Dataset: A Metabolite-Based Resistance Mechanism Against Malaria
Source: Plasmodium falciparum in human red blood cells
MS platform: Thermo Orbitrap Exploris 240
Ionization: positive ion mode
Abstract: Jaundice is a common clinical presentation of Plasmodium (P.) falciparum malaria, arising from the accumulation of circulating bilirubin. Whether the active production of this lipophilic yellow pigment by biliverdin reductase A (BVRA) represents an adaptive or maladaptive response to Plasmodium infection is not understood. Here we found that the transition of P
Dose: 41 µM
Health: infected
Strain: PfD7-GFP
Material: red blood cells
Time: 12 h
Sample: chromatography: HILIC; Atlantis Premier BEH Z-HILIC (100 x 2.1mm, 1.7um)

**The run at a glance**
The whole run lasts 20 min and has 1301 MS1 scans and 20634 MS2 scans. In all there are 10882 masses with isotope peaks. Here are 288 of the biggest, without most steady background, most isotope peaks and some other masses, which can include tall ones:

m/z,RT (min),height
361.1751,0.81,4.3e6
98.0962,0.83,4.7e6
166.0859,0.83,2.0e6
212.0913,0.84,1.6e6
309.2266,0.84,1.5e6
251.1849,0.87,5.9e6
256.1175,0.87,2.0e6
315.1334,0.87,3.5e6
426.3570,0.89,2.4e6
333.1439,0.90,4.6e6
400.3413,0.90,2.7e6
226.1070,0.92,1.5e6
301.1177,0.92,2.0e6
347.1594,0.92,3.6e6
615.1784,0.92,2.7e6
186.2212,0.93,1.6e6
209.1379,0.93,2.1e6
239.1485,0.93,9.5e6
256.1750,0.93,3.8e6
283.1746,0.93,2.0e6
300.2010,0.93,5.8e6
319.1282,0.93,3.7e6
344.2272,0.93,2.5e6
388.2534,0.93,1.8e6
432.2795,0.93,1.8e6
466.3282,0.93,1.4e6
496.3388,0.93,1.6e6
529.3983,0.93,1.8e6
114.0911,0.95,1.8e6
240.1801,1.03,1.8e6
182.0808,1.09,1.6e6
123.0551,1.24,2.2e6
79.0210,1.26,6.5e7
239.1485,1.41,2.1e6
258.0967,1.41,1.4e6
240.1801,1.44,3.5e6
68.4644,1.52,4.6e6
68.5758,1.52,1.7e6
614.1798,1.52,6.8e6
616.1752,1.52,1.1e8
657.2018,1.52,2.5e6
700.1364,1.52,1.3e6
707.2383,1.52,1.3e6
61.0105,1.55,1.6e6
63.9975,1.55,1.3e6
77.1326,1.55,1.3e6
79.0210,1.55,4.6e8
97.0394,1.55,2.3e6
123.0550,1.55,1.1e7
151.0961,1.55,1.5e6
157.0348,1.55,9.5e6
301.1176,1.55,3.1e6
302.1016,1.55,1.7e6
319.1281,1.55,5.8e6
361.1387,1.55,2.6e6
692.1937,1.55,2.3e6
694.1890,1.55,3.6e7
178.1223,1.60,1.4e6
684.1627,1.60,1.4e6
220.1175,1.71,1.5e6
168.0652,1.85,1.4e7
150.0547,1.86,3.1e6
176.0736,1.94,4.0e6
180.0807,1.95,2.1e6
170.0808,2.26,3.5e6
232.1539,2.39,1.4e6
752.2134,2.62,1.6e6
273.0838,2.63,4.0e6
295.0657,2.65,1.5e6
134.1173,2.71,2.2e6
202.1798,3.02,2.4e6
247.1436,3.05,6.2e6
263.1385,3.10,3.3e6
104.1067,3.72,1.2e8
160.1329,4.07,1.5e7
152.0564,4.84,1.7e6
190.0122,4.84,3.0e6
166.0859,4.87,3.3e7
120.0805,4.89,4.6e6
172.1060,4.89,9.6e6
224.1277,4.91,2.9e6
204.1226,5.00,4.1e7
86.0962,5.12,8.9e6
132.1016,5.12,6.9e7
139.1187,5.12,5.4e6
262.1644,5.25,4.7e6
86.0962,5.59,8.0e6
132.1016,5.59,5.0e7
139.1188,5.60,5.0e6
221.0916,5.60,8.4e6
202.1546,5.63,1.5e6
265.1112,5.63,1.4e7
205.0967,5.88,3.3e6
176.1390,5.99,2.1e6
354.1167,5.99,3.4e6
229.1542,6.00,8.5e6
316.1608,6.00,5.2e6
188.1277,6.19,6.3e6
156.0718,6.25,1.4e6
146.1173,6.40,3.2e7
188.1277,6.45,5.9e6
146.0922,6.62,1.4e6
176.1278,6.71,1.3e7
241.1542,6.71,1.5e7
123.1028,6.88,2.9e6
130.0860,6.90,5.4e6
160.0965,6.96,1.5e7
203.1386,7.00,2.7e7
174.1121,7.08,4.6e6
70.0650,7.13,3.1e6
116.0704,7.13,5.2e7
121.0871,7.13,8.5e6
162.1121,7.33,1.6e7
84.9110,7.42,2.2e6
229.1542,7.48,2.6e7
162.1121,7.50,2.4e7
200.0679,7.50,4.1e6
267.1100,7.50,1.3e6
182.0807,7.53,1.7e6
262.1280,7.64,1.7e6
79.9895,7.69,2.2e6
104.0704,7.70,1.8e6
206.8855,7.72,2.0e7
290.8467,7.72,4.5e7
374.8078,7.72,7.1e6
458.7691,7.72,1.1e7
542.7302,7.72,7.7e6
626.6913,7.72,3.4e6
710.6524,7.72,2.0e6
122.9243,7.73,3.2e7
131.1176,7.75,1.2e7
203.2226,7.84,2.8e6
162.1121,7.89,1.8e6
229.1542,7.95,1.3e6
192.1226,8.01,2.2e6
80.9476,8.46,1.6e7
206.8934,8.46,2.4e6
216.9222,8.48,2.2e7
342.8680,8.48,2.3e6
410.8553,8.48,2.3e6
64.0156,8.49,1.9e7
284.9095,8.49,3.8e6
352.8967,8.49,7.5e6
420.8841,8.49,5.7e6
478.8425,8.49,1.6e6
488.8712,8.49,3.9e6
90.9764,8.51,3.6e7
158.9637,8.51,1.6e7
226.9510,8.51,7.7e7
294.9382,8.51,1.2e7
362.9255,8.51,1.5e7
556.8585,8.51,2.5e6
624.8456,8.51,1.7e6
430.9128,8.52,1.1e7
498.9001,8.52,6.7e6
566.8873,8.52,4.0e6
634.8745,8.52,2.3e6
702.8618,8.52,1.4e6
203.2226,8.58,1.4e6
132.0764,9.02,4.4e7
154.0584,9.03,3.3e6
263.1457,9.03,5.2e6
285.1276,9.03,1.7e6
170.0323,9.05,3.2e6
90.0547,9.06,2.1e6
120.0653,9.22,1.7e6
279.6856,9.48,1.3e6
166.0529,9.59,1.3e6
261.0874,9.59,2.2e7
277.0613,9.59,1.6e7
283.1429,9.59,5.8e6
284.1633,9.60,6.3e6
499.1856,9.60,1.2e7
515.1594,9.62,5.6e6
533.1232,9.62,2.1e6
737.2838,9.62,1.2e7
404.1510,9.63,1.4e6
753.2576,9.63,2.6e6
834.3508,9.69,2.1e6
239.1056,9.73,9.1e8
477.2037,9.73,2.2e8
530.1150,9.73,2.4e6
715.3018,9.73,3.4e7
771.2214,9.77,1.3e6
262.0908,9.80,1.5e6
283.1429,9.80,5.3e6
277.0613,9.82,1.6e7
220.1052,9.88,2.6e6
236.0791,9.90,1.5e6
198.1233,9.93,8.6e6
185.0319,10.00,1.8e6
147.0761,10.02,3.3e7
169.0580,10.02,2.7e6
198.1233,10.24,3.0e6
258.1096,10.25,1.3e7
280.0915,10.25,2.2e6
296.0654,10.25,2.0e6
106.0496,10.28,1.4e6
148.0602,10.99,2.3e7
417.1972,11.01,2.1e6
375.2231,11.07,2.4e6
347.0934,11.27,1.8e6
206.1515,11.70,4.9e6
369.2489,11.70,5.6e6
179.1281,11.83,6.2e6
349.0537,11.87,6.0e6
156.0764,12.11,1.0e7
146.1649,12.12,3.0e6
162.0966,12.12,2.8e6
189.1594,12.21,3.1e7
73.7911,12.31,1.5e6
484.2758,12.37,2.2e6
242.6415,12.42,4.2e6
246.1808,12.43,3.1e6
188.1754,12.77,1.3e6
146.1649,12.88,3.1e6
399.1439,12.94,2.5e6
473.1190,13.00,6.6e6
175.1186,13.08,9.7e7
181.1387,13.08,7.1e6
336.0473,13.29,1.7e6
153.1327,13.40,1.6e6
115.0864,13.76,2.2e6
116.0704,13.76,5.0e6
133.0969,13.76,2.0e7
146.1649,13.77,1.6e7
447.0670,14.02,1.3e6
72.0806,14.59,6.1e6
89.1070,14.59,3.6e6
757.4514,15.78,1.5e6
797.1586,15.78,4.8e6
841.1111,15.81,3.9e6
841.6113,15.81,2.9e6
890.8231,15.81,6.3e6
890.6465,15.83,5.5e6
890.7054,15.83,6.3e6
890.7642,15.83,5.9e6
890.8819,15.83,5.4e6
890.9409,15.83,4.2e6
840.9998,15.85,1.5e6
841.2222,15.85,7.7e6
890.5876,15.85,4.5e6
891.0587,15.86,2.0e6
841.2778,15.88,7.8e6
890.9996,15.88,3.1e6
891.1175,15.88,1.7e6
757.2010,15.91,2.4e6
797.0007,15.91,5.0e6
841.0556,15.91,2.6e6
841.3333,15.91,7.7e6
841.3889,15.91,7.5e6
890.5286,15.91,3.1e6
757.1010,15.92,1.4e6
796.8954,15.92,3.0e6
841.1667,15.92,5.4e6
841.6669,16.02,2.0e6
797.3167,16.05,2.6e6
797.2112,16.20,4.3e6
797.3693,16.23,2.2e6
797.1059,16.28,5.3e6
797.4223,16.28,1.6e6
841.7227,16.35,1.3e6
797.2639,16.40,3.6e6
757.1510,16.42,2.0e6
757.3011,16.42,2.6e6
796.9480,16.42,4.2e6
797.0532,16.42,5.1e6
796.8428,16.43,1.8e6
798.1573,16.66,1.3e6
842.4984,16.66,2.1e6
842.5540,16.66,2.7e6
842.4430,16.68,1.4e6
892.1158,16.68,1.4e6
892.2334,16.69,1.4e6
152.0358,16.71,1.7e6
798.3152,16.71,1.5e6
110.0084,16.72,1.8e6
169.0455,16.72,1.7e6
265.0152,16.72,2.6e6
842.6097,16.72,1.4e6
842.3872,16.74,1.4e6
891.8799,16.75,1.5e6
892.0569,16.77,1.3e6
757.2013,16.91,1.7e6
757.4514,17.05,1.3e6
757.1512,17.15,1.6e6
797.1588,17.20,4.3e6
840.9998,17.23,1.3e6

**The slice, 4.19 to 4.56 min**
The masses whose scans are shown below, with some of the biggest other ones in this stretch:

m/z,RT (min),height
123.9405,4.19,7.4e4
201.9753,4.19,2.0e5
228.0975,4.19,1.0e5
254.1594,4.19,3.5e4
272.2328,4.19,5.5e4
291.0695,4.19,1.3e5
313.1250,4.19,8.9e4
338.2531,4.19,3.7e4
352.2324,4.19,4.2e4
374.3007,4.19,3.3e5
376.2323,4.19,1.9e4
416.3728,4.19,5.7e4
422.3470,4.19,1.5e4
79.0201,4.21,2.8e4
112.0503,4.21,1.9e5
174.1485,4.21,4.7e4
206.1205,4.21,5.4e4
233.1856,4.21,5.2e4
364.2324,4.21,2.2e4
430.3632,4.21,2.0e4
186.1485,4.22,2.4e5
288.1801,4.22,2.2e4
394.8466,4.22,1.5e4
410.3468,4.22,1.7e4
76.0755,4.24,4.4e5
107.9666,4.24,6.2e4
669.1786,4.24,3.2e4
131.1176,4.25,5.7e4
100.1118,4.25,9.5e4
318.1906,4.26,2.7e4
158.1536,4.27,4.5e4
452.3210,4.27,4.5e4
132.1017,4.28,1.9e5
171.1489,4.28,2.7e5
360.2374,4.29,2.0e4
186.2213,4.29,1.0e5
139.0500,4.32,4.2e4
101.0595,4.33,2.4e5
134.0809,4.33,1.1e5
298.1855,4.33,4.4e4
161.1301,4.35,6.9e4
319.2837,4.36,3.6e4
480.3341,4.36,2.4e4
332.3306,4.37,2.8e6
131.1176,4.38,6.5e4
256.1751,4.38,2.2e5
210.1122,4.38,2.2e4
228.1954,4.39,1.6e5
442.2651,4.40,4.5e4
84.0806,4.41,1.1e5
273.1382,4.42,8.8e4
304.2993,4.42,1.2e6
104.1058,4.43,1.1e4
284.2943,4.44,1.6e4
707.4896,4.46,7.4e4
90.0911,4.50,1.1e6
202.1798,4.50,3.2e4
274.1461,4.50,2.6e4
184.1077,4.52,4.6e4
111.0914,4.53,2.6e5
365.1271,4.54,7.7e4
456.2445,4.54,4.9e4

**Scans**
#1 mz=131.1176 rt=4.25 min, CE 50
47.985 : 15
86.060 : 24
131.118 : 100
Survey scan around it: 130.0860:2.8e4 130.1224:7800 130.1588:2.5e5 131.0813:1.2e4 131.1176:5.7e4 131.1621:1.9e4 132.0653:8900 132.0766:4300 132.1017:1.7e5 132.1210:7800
Likely formula C6H14N2O ([M+H]+, ion C6H15N2O+). A better scan would help confirm this. Estimated probability 0.84.
Fragment ions:
  86.060: C4H8NO+ (C2H7N lost)
  131.118: C6H15N2O+ precursor

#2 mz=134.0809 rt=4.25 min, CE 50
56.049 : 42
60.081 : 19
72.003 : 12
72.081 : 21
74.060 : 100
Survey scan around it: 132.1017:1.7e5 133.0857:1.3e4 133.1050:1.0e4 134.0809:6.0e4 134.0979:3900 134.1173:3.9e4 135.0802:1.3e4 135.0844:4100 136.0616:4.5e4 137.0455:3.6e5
Composition C5H12NO3+; not identified further. Estimated probability 0.98. Class: Carboxylic acids and derivatives. A better scan would help confirm this.
Fragment ions:
  56.049: C3H6N+ (C2H6O3 lost)
  60.081: C3H10N+ (C2H2O3 lost)
  72.081: C4H10N+ (CH2O3 lost)
  74.060: C3H8NO+ (C2H4O2 lost)

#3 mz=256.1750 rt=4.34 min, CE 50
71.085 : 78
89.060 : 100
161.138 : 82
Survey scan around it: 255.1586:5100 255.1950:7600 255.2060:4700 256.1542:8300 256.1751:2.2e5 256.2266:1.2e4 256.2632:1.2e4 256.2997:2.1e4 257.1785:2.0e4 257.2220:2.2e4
Composition C10H26NO6+; not identified further. This ion alone may not settle the call. Estimated probability 0.96.
Fragment ions:
  71.085: C5H11+
  89.060: C4H9O2+

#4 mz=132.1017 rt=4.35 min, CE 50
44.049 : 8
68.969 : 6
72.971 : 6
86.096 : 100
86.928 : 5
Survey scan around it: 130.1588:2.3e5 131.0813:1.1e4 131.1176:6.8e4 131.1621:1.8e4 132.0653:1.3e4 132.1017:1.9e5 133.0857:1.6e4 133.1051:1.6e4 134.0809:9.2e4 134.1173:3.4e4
Likely formula C6H13NO2 ([M+H]+, ion C6H14NO2+). Estimated probability 0.93. Class: Carboxylic acids and derivatives.
Ranked candidates for C6H13NO2 [M+H]+:
  0.34 Leucine, CC(C)CC(N)C(=O)O
  0.66 not listed
Fragment ions:
  44.049: C2H6N+ (C4H8O2 lost)
  86.096: C5H12N+ (CH2O2 lost)

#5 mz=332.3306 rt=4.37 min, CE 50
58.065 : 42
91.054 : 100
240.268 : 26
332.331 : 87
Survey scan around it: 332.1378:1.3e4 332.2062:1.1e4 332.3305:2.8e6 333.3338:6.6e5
Benzyl-dimethyl-tetradecylammonium, CCCCCCCCCCCCCC[N+](C)(C)Cc1ccccc1 or a close isomer (C23H42N, [M]+). Estimated probability 0.97. Class: Benzene and substituted derivatives.
Fragment ions:
  58.065: C3H8N+
  91.054: C7H7+
  240.268: C16H34N+ (C7H8 lost)
  332.331: C23H42N+ precursor

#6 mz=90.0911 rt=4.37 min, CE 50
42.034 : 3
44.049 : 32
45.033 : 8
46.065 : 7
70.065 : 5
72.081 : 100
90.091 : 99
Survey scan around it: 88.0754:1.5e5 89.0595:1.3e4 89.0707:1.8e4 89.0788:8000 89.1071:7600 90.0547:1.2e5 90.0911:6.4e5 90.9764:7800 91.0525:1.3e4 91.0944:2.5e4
Likely formula C4H11NO ([M+H]+, ion C4H12NO+). Estimated probability 0.95.
Ranked candidates for C4H11NO [M+H]+:
  0.40 Dimethylethanolamine, CN(C)CCO
  0.09 4-Amino-1-butanol, NCCCCO
  0.04 3-aminobutan-2-ol, CC(N)C(C)O
  0.47 not listed
Fragment ions:
  44.049: C2H6N+ (C2H6O lost)
  45.033: C2H5O+ (C2H7N lost)
  46.065: C2H8N+ (C2H4O lost)
  72.081: C4H10N+ (H2O lost)
  90.091: C4H12NO+ precursor

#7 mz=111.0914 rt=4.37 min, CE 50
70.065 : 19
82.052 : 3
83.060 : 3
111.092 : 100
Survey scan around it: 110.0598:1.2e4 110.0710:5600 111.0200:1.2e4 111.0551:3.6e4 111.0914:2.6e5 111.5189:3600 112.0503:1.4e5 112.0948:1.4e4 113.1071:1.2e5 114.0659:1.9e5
Composition C6H11N2+; not identified further. Estimated probability 1.00.
Fragment ions:
  70.065: C4H8N+ (C2H3N lost)
  83.060: C4H7N2+ (C2H4 lost)
  111.092: C6H11N2+ precursor

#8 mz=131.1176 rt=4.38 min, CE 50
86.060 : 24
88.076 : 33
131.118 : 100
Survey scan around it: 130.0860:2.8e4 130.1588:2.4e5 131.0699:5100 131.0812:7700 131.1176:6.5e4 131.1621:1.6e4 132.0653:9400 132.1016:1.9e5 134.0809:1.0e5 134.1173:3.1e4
Composition C6H15N2O+; not identified further. Estimated probability 1.00.
Fragment ions:
  86.060: C4H8NO+ (C2H7N lost)
  88.076: C4H10NO+ (C2H5N lost)
  131.118: C6H15N2O+ precursor

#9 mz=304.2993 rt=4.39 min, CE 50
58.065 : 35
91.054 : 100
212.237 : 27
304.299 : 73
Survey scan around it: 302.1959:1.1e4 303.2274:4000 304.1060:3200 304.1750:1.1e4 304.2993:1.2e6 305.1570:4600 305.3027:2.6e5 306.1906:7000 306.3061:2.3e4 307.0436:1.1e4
Composition C21H38N+; not identified further. Estimated probability 1.00. Class: Benzene and substituted derivatives.
Fragment ions:
  58.065: C3H8N+
  91.054: C7H7+
  212.237: C14H30N+ (C7H8 lost)
  304.299: C21H38N+ precursor

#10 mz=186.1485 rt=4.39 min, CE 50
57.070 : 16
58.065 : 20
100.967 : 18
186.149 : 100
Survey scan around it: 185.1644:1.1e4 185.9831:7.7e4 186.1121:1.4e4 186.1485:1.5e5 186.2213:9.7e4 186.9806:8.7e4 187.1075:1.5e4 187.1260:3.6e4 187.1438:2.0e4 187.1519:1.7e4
Composition C10H20NO2+; not identified further. Estimated probability 1.00.
Fragment ions:
  57.070: C4H9+
  58.065: C3H8N+
  186.149: C10H20NO2+ precursor

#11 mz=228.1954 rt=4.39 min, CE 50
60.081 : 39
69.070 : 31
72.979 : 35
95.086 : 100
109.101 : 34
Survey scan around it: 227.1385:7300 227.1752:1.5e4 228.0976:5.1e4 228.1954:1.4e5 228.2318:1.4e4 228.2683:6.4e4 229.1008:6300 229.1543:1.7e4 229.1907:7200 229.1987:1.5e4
Composition C13H26NO2+; not identified further. Estimated probability 0.99.
Fragment ions:
  60.081: C3H10N+
  69.070: C5H9+
  95.086: C7H11+
  109.101: C8H13+

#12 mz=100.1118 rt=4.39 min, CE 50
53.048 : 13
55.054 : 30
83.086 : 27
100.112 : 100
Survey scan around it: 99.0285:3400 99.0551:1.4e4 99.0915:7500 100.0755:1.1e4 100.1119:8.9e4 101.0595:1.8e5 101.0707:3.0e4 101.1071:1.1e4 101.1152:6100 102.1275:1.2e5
Composition C6H14N+; not identified further. Estimated probability 1.00.
Fragment ions:
  55.054: C4H7+ (C2H7N lost)
  83.086: C6H11+ (NH3 lost)
  100.112: C6H14N+ precursor

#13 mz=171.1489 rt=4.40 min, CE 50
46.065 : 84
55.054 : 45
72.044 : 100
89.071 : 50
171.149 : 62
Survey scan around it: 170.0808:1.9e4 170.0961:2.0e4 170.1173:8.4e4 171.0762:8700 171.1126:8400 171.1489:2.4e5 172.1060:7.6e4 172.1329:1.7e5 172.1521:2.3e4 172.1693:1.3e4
Likely formula C9H18N2O ([M+H]+, ion C9H19N2O+). Estimated probability 0.99. Class: Organic carbonic acids and derivatives.
Ranked candidates for C9H18N2O [M+H]+:
  0.19 3-Cyclohexyl-1,1-dimethylurea, CN(C)C(=O)NC1CCCCC1
  0.81 not listed
Fragment ions:
  46.065: C2H8N+
  55.054: C4H7+
  72.044: C3H6NO+ (C6H13N lost)
  89.071: C3H9N2O+ (C6H10 lost)
  171.149: C9H19N2O+ precursor

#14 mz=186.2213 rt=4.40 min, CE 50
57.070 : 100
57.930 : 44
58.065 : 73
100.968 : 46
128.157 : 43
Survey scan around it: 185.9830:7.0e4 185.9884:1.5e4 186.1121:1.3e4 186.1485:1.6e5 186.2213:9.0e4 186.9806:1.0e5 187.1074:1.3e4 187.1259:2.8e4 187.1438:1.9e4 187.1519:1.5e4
Composition C12H28N+; not identified further. Estimated probability 1.00. Class: Organonitrogen compounds.
Fragment ions:
  57.070: C4H9+
  58.065: C3H8N+

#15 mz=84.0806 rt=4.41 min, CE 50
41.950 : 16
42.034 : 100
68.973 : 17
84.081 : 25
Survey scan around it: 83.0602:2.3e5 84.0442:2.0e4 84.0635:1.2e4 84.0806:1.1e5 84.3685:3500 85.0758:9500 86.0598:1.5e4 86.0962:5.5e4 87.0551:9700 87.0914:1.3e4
Composition C5H10N+; not identified further. Possibly formed in the source. Estimated probability 1.00.
Fragment ions:
  42.034: C2H4N+ (C3H6 lost)
  84.081: C5H10N+ precursor

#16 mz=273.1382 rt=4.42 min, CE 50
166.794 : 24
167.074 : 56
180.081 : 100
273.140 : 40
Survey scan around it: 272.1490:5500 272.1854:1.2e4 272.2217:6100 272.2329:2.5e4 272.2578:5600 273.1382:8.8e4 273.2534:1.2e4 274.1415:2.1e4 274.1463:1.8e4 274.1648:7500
Composition C19H17N2+; not identified further. Estimated probability 0.90.
Ranked candidates for C19H16N2 [M+H]+:
  0.37 N,N'-diphenylbenzenecarboximidamide, c1ccc(N=C(Nc2ccccc2)c2ccccc2)cc1
  0.08 N-(benzhydrylideneamino)aniline, c1ccc(NN=C(c2ccccc2)c2ccccc2)cc1
  0.55 not listed
Fragment ions:
  167.074: C12H9N+•
  180.081: C13H10N+ (C6H7N lost)
  273.140: C19H17N2+ precursor

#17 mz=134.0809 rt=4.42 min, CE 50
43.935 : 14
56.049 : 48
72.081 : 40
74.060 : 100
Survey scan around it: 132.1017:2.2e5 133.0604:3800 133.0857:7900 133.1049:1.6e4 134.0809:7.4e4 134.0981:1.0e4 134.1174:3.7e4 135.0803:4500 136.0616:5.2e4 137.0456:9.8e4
Likely formula C5H11NO3 ([M+H]+, ion C5H12NO3+). Estimated probability 0.98. Class: Carboxylic acids and derivatives.
Fragment ions:
  56.049: C3H6N+ (C2H6O3 lost)
  72.081: C4H10N+ (CH2O3 lost)
  74.060: C3H8NO+ (C2H4O2 lost)

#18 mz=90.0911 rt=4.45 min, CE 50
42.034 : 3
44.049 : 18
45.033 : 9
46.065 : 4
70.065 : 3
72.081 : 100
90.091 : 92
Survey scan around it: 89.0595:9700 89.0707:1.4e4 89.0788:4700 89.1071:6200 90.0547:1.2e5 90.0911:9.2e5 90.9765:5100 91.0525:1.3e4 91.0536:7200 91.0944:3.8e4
Likely formula C4H11NO ([M+H]+, ion C4H12NO+). Estimated probability 0.95.
Ranked candidates for C4H11NO [M+H]+:
  0.40 Dimethylethanolamine, CN(C)CCO
  0.09 4-Amino-1-butanol, NCCCCO
  0.04 3-aminobutan-2-ol, CC(N)C(C)O
  0.47 not listed
Fragment ions:
  44.049: C2H6N+ (C2H6O lost)
  45.033: C2H5O+ (C2H7N lost)
  46.065: C2H8N+ (C2H4O lost)
  72.081: C4H10N+ (H2O lost)
  90.091: C4H12NO+ precursor

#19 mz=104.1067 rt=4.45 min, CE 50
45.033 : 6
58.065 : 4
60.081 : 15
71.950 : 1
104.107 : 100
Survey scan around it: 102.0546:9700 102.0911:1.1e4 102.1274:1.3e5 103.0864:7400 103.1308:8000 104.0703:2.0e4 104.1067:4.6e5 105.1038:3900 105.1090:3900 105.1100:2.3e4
Composition C5H14NO+; not identified further. Estimated probability 1.00. Class: Organonitrogen compounds.
Fragment ions:
  45.033: C2H5O+ (C3H9N lost)
  58.065: C3H8N+ (C2H6O lost)
  60.081: C3H10N+ (C2H4O lost)
  104.107: C5H14NO+ precursor

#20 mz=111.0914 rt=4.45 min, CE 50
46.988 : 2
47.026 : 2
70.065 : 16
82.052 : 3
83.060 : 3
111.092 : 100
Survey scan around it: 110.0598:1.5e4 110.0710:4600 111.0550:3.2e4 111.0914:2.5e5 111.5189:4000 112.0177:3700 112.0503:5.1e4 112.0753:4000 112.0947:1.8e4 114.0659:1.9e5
Composition C6H11N2+; not identified further. Estimated probability 1.00.
Fragment ions:
  70.065: C4H8N+ (C2H3N lost)
  83.060: C4H7N2+ (C2H4 lost)
  111.092: C6H11N2+ precursor

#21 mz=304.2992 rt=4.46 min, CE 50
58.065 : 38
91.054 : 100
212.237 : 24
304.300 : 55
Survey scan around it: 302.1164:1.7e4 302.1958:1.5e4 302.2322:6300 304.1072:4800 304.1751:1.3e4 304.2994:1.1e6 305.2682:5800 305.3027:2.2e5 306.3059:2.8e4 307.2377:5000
Benzododecinium, CCCCCCCCCCCC[N+](C)(C)Cc1ccccc1 or a close isomer (C21H38N, [M]+). Estimated probability 0.97. Class: Benzene and substituted derivatives.
Fragment ions:
  58.065: C3H8N+
  91.054: C7H7+
  212.237: C14H30N+ (C7H8 lost)
  304.300: C21H38N+ precursor

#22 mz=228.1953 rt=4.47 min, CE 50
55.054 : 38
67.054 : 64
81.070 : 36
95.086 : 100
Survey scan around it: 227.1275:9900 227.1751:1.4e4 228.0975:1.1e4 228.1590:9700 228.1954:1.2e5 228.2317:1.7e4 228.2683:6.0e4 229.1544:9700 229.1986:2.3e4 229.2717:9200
Composition C13H26NO2+; not identified further. Estimated probability 1.00.
Fragment ions:
  55.054: C4H7+
  67.054: C5H7+
  81.070: C6H9+
  95.086: C7H11+

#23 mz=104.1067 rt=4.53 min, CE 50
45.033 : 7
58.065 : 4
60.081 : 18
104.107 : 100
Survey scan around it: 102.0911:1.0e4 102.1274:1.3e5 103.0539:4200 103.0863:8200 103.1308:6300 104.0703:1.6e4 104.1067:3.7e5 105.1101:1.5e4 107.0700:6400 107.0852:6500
[M]+ of C5H14NO: Choline, C[N+](C)(C)CCO. Estimated probability 0.95. Class: Organonitrogen compounds.
Ranked candidates for C5H14NO [M]+:
  0.95 Choline, C[N+](C)(C)CCO
  0.05 not listed
Fragment ions:
  45.033: C2H5O+ (C3H9N lost)
  58.065: C3H8N+ dimethyliminium
  60.081: C3H10N+ protonated trimethylamine
  104.107: C5H14NO+ precursor

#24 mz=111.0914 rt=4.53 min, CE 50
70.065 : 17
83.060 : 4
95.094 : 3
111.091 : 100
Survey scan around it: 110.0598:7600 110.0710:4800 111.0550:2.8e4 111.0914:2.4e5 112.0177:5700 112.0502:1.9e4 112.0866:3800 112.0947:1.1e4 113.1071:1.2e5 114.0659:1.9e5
Composition C6H11N2+; not identified further. Estimated probability 0.99.
Fragment ions:
  70.065: C4H8N+ (C2H3N lost)
  83.060: C4H7N2+ (C2H4 lost)
  111.091: C6H11N2+ precursor

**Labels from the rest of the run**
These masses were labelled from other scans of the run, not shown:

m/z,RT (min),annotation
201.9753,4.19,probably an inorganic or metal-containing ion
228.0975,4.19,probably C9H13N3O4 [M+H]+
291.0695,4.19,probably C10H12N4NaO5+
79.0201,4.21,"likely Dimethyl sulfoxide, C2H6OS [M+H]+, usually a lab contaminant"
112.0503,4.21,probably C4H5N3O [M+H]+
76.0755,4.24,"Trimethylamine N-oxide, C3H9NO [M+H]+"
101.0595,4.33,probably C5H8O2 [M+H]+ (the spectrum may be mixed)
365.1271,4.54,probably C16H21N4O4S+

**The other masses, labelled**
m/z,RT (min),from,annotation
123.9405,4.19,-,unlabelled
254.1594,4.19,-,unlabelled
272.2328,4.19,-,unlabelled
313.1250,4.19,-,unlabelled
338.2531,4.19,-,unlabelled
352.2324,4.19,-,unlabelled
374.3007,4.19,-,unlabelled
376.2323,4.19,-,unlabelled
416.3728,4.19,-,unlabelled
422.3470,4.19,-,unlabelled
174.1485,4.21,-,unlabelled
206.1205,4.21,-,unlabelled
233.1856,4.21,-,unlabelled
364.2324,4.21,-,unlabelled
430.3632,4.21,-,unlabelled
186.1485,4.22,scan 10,C10H20NO2+
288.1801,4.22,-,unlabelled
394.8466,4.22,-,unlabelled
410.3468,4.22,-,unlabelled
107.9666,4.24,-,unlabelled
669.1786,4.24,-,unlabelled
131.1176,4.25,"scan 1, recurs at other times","probably C6H14N2O [M+H]+ (perhaps background, or a peak's tail)"
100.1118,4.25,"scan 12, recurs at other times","C6H14N+ (perhaps background, or a peak's tail)"
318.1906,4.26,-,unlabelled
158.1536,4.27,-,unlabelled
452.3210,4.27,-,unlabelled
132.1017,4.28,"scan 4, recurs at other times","probably C6H13NO2 [M+H]+ (perhaps background, or a peak's tail)"
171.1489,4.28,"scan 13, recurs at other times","probably C9H18N2O [M+H]+ (perhaps background, or a peak's tail)"
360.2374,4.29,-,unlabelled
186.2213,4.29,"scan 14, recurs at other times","C12H28N+ (perhaps background, or a peak's tail)"
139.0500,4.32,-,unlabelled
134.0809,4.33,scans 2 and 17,probably C5H11NO3 [M+H]+
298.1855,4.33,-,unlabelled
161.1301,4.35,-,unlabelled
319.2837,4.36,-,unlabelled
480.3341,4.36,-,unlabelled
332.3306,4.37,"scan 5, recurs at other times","Benzyl-dimethyl-tetradecylammonium or an isomer, C23H42N [M]+, usually a lab contaminant (perhaps background, or a peak's tail)"
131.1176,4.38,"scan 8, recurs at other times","C6H15N2O+ (perhaps background, or a peak's tail)"
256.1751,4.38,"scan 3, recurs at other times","probably C10H26NO6+ (perhaps background, or a peak's tail)"
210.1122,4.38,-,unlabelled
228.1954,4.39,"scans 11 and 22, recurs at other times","C13H26NO2+ (perhaps background, or a peak's tail)"
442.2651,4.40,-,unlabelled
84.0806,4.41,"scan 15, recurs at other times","C5H10N+ (perhaps background, or a peak's tail)"
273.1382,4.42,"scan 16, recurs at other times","C19H17N2+ (perhaps background, or a peak's tail)"
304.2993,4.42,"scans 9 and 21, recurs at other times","Benzododecinium or an isomer, C21H38N [M]+, usually a lab contaminant (perhaps background, or a peak's tail)"
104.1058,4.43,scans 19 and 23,"Choline, C5H14NO [M]+"
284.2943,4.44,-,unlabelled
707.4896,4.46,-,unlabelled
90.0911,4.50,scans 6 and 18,probably C4H11NO [M+H]+
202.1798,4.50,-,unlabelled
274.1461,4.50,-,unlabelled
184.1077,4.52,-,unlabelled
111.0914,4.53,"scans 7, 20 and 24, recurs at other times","C6H11N2+ (perhaps background, or a peak's tail)"
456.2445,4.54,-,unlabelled